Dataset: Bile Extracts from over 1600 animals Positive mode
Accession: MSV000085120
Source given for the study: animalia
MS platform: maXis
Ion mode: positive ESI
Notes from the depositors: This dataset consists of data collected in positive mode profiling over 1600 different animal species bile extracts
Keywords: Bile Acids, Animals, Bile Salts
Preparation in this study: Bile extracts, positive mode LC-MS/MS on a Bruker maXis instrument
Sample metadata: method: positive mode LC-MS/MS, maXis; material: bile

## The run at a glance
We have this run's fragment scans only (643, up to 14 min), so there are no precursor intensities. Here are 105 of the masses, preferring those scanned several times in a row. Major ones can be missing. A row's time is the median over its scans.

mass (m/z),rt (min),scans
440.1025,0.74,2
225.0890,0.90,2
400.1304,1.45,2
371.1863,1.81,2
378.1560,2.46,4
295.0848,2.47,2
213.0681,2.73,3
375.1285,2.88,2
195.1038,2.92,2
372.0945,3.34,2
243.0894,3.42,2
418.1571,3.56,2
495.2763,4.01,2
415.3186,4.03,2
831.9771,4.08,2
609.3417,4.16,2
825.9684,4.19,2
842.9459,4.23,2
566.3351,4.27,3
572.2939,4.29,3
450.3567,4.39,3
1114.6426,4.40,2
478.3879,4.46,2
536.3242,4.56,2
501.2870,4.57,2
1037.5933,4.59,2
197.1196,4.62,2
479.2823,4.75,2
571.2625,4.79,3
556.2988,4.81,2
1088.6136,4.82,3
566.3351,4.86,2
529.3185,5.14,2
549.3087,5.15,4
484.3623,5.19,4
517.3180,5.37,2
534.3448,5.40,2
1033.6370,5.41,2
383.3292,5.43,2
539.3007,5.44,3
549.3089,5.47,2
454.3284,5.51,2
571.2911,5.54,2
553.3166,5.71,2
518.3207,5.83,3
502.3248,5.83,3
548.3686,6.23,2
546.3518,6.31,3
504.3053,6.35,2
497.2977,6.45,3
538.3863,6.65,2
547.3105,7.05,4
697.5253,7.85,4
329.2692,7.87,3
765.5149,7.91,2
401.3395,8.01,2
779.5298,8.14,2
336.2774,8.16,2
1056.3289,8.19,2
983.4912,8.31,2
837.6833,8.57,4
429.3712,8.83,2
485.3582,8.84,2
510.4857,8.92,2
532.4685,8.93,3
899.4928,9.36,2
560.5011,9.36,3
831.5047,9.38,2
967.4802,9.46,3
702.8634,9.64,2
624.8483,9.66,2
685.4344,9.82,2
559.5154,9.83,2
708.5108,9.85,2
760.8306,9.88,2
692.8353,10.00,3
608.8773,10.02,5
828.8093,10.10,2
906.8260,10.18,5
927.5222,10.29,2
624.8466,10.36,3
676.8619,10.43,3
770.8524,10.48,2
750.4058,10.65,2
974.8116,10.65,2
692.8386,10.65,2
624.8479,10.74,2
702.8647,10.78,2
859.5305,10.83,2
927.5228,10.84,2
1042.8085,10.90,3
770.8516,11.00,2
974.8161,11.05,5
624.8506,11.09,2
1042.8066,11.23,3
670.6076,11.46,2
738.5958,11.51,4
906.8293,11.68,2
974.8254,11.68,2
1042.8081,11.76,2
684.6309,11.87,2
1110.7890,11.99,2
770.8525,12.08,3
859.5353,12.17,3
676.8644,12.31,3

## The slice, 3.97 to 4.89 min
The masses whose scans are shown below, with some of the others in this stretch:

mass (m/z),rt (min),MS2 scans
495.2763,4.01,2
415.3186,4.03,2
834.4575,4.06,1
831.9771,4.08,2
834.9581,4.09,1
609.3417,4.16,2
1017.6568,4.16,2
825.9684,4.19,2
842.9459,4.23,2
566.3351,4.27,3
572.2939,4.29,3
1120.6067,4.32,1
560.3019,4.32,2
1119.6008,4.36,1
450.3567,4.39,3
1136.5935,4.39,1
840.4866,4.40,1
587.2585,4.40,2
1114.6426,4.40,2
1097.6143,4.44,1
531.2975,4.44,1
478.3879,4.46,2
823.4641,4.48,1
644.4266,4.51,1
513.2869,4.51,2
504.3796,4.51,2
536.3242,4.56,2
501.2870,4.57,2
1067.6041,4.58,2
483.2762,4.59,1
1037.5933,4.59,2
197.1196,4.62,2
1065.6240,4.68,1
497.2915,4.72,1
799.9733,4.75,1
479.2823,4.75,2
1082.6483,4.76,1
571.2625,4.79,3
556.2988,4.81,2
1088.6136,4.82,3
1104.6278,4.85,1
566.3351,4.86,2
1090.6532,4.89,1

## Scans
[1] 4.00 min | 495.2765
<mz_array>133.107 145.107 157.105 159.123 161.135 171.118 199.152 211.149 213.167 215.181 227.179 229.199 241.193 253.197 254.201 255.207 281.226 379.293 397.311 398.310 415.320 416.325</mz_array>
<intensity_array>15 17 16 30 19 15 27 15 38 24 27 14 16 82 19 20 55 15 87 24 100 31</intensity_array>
Best ion formula, uncertain: C27H43O6S+. This scan alone may not settle the call.
Peak assignments:
157.105 = C9H17S+
161.135 = C9H21S+
171.118 = C13H15+
199.152 = C12H23S+
211.149 = C16H19+
213.167 = C13H25S+
215.181 = C16H23+
227.179 = C17H23+
229.199 = C14H29S+
253.197 = C19H25+
281.226 = C21H29+
397.311 = C27H41O2+ loss of H2O4S
415.320 = C27H43O3+ loss of SO3

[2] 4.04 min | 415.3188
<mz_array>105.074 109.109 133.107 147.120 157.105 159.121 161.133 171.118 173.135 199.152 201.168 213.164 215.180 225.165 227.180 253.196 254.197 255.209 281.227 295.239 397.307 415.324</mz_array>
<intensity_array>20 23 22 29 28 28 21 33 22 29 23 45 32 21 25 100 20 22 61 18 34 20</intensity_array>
Ion formula C27H43O3+; adduct and structure open. This scan alone may not settle the call. Some main peaks are unassigned, so the spectrum may be mixed.

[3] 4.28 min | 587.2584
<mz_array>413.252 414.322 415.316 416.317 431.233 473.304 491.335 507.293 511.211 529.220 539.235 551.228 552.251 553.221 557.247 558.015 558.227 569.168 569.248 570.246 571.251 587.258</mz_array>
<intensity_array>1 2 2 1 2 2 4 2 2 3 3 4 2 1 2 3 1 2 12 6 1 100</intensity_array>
Mass differences fit H2O to 569.248, HPO3 to 507.293.

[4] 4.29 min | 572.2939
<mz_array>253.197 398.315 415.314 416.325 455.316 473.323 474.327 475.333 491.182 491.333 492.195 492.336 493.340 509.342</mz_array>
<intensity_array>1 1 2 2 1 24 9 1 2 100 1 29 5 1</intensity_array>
Likely formula C27H48O9S ([M+Na]+, ion C27H48NaO9S+). The selected precursor is its M+1 isotope peak.

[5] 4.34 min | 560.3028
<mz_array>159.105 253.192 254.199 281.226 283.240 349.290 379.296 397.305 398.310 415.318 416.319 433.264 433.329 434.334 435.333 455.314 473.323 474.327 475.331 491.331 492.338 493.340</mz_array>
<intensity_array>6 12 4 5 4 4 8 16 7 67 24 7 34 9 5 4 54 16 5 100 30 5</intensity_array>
Best ion formula, uncertain: C29H47NNaO6S+. Another ion of the same compound would help confirm this.

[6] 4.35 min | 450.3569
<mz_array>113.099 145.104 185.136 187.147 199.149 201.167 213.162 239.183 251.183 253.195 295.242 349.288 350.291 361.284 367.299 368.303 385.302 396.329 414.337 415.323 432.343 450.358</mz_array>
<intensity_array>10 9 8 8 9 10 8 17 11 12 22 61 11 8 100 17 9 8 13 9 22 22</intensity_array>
Mass differences fit 2 H2O to 414.337. Ranked ion formulas (unconfirmed): C27H48NO4+ 0.90. Top candidate: [M+H]+ of C27H47NO4. Assuming C27H48NO4+: fragment formulas: 415.323 C27H43O3+, 414.337 C27H44NO2+, 396.329 C27H42NO+, 367.299 C26H39O+, 349.288 C26H37+, 199.149 C15H19+, 187.147 C14H19+.

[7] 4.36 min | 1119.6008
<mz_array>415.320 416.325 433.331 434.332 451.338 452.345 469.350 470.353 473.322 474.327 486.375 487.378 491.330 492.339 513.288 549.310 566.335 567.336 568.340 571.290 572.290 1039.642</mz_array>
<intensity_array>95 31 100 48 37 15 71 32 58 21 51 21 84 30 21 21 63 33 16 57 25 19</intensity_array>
Best ion formula, uncertain: C54H96NaO18S2+. Class: Steroids and steroid derivatives.
Peak assignments:
1039.642 = C54H96NaO15S+ loss of SO3

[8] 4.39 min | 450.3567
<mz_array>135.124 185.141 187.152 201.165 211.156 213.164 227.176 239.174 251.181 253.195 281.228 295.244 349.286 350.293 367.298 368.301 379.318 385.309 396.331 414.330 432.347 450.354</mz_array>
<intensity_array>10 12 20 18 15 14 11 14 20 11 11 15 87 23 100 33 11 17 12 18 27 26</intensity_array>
Mass differences fit H2O to 432.347.

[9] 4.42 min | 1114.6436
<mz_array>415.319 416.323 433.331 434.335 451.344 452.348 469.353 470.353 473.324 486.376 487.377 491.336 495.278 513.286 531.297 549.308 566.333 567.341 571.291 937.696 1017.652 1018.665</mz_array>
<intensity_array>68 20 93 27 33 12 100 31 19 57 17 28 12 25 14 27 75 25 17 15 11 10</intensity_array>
Likely formula C27H48O9S ([2M+NH4]+, ion C54H100NO18S2+). Class: Steroids and steroid derivatives. Another ion of the same compound would help confirm this.
Peak assignments:
415.319 = C27H43O3+
433.331 = C27H45O4+
1017.652 = C54H97O15S+ loss of H3NO3S

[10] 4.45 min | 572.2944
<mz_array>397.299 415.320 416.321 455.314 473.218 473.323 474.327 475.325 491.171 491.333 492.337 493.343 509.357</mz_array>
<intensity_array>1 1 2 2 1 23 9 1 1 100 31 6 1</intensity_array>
Best ion formula, uncertain: C27H48NaO9S+. The selected precursor is its M+1 isotope peak.

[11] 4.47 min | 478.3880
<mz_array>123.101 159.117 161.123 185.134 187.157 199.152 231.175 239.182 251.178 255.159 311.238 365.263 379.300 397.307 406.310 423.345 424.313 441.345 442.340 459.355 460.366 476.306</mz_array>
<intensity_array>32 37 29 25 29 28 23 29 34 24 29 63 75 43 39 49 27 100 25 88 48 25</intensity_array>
No annotation.

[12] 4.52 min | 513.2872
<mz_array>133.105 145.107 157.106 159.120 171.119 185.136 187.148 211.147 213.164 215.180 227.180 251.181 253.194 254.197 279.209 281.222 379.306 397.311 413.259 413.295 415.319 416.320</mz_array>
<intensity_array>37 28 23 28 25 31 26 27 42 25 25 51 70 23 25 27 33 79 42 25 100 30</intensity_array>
Likely formula C27H48O9S ([M+H-2H2O]+, ion C27H45O7S+).
Structure candidates for C27H48O9S [M+H-2H2O]+, most likely first:
5beta-scymnol sulfate, CC(CCC(O)C(CO)COS(=O)(=O)O)C1CCC2C3C(O)CC4CC(O)CCC4(C)C3CC(O)C12C 39%
other 61%
Peak assignments:
133.105 = C7H17S+
159.120 = C9H19S+
171.119 = C10H19S+
185.136 = C11H21S+
187.148 = C14H19+
213.164 = C16H21+
215.180 = C16H23+
227.180 = C17H23+
251.181 = C19H23+
279.209 = C21H27+
397.311 = C24H45O2S+
413.259 = C19H41O7S+
415.319 = C27H43O3+ loss of H2O4S

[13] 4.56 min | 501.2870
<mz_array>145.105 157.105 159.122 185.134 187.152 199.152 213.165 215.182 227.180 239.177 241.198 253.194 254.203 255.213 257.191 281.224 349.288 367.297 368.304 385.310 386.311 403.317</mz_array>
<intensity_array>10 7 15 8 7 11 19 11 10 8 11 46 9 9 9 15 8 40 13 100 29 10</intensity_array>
Ion formula C26H45O7S+; adduct and structure open.

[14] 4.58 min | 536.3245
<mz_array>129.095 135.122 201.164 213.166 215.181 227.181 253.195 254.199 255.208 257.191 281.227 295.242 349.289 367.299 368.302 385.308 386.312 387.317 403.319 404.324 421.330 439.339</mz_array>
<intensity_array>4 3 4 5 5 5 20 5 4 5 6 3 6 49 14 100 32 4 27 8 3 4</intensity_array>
Ion formula C26H50NO8S+; adduct and structure open. Another ion of the same compound would help confirm this.

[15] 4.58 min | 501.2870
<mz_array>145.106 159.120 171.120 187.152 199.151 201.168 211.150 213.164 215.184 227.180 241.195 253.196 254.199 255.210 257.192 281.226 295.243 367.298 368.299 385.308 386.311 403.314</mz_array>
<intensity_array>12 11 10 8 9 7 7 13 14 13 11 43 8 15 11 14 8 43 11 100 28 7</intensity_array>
C26H46O8S, [M+H-H2O]+, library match (level 2). SMILES CC(CCC(CCO)OS(=O)(=O)O)C1CCC2C3C(O)CC4CC(O)CCC4(C)C3CC(O)C12C.
Peak assignments:
159.120 = C9H19S+
171.120 = C10H19S+
187.152 = C11H23S+
199.151 = C12H23S+
201.168 = C12H25S+
211.150 = C16H19+
213.164 = C16H21+
215.184 = C13H27S+
227.180 = C17H23+
241.195 = C18H25+
253.196 = C19H25+
255.210 = C19H27+

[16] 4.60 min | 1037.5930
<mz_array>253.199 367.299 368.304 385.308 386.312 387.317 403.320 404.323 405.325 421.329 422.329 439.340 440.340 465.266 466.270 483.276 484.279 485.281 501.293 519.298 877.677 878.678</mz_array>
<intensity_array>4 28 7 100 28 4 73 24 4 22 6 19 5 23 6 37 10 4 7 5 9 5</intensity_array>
Appears at about the same time as scan 15, and the two masses fit one molecule, C26H46O8S, as [M+H-H2O]+ there and [2M+H]+ here. The ion is then C52H93O16S2+.
Peak assignments:
367.299 = C26H39O+
385.308 = C26H41O2+
403.320 = C26H43O3+
421.329 = C26H45O4+

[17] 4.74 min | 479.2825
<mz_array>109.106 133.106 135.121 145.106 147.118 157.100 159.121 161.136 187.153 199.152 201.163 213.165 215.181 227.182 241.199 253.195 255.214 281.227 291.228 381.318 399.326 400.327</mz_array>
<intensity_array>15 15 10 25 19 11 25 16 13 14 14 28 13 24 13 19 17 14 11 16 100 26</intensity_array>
Likely formula C27H46O7S ([M+H-2H2O]+, ion C27H43O5S+). Class: Steroids and steroid derivatives.
Peak assignments:
133.106 = C7H17S+
145.106 = C8H17S+
147.118 = C11H15+
157.100 = C12H13+
159.121 = C9H19S+
161.136 = C9H21S+
187.153 = C11H23S+
199.152 = C12H23S+
201.163 = C15H21+
213.165 = C16H21+
215.181 = C16H23+
227.182 = C14H27S+
241.199 = C15H29S+
253.195 = C19H25+
255.214 = C16H31S+
281.227 = C21H29+
381.318 = C27H41O+ loss of H2O4S
399.326 = C27H43O2+ loss of SO3

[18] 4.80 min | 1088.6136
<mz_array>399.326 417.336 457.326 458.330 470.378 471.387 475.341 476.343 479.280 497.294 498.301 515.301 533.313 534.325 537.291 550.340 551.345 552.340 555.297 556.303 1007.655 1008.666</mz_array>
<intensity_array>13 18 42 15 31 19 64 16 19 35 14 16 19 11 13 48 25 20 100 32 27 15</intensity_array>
Ion formula C54H96NaO16S2+; adduct and structure open. The selected precursor is its M+1 isotope peak.

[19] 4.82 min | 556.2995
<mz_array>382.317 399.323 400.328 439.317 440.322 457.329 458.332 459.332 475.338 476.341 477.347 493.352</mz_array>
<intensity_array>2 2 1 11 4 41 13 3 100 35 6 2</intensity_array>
[M+Na]+ of C27H48O8S; a weak lead is CC(CCCC(C)(O)COS(=O)(=O)O)C1CCC2C3C(O)CC4CC(O)CCC4(C)C3CC(O)C12C or something close to it. Class: Steroids and steroid derivatives. The selected precursor is its M+1 isotope peak.

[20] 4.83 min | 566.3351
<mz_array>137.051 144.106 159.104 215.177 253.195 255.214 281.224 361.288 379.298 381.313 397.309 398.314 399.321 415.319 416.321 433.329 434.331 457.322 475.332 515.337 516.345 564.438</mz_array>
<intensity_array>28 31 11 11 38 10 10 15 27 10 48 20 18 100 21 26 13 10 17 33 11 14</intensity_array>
Best ion formula, uncertain: C27H52NO9S+. Another ion of the same compound would help confirm this.

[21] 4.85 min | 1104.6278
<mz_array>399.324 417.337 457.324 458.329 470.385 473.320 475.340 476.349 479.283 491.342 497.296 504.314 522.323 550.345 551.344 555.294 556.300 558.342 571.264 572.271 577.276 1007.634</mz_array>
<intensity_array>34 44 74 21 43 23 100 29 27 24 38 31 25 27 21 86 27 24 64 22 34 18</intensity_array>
Ion formula C54H99NNaO16S2+; adduct and structure open. Another ion of the same compound would help confirm this.

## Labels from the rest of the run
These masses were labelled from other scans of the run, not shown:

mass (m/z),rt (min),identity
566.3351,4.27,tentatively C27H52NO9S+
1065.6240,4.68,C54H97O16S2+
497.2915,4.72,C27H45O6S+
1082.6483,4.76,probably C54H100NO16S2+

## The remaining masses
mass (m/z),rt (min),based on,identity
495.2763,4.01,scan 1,tentatively C27H43O6S+
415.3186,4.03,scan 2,probably C27H43O3+ (the spectrum may be mixed)
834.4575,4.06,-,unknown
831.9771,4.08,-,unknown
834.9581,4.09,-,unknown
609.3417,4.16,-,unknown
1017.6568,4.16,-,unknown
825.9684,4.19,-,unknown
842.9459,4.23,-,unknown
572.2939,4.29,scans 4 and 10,perhaps an isotope peak of C27H48NaO9S+
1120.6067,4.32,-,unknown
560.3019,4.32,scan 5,tentatively C29H47NNaO6S+
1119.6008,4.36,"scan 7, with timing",probably [2M+Na]+ of the molecule that gives 1114.6426 (C27H48O9S)
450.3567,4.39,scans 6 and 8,unknown
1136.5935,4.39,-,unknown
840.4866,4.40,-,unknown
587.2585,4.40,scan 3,unknown
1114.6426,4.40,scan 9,probably C27H48O9S [2M+NH4]+
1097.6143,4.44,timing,probably [2M+H]+ of the molecule that gives 1114.6426 (C27H48O9S)
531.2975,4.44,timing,probably [M+H-H2O]+ of the molecule that gives 1114.6426 (C27H48O9S)
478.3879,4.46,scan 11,unknown
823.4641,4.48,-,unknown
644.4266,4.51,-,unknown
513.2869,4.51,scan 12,probably C27H48O9S [M+H-2H2O]+
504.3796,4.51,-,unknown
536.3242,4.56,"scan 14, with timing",probably [M+NH4]+ of the molecule that gives 501.2870 (C26H46O8S)
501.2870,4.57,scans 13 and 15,"putatively CC(CCC(CCO)OS(=O)(=O)O)C1CCC2C3C(O)CC4CC(O)CCC4(C)C3CC(O)C12C, C26H46O8S [M+H-H2O]+"
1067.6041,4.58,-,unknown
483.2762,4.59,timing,probably [M+H-2H2O]+ of the molecule that gives 501.2870 (C26H46O8S)
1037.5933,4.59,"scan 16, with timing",probably [2M+H]+ of the molecule that gives 501.2870 (C26H46O8S)
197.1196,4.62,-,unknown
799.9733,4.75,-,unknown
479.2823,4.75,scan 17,probably C27H46O7S [M+H-2H2O]+
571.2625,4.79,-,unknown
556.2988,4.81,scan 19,perhaps an isotope peak of C27H48NaO8S+
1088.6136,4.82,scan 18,perhaps an isotope peak of C54H96NaO16S2+
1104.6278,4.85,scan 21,probably C54H99NNaO16S2+
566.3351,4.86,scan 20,tentatively C27H52NO9S+
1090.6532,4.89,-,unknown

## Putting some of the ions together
- At 4.40 min, 4 masses probably come from one molecule, C27H48O9S: 1114.6426 [2M+NH4]+, 531.2975 [M+H-H2O]+, 1097.6143 [2M+H]+ and 1119.6008 [2M+Na]+.
- At 4.57 min, 4 masses probably come from one molecule, putatively CC(CCC(CCO)OS(=O)(=O)O)C1CCC2C3C(O)CC4CC(O)CCC4(C)C3CC(O)C12C (C26H46O8S): 501.2870 [M+H-H2O]+, 536.3242 [M+NH4]+, 483.2762 [M+H-2H2O]+ and 1037.5933 [2M+H]+.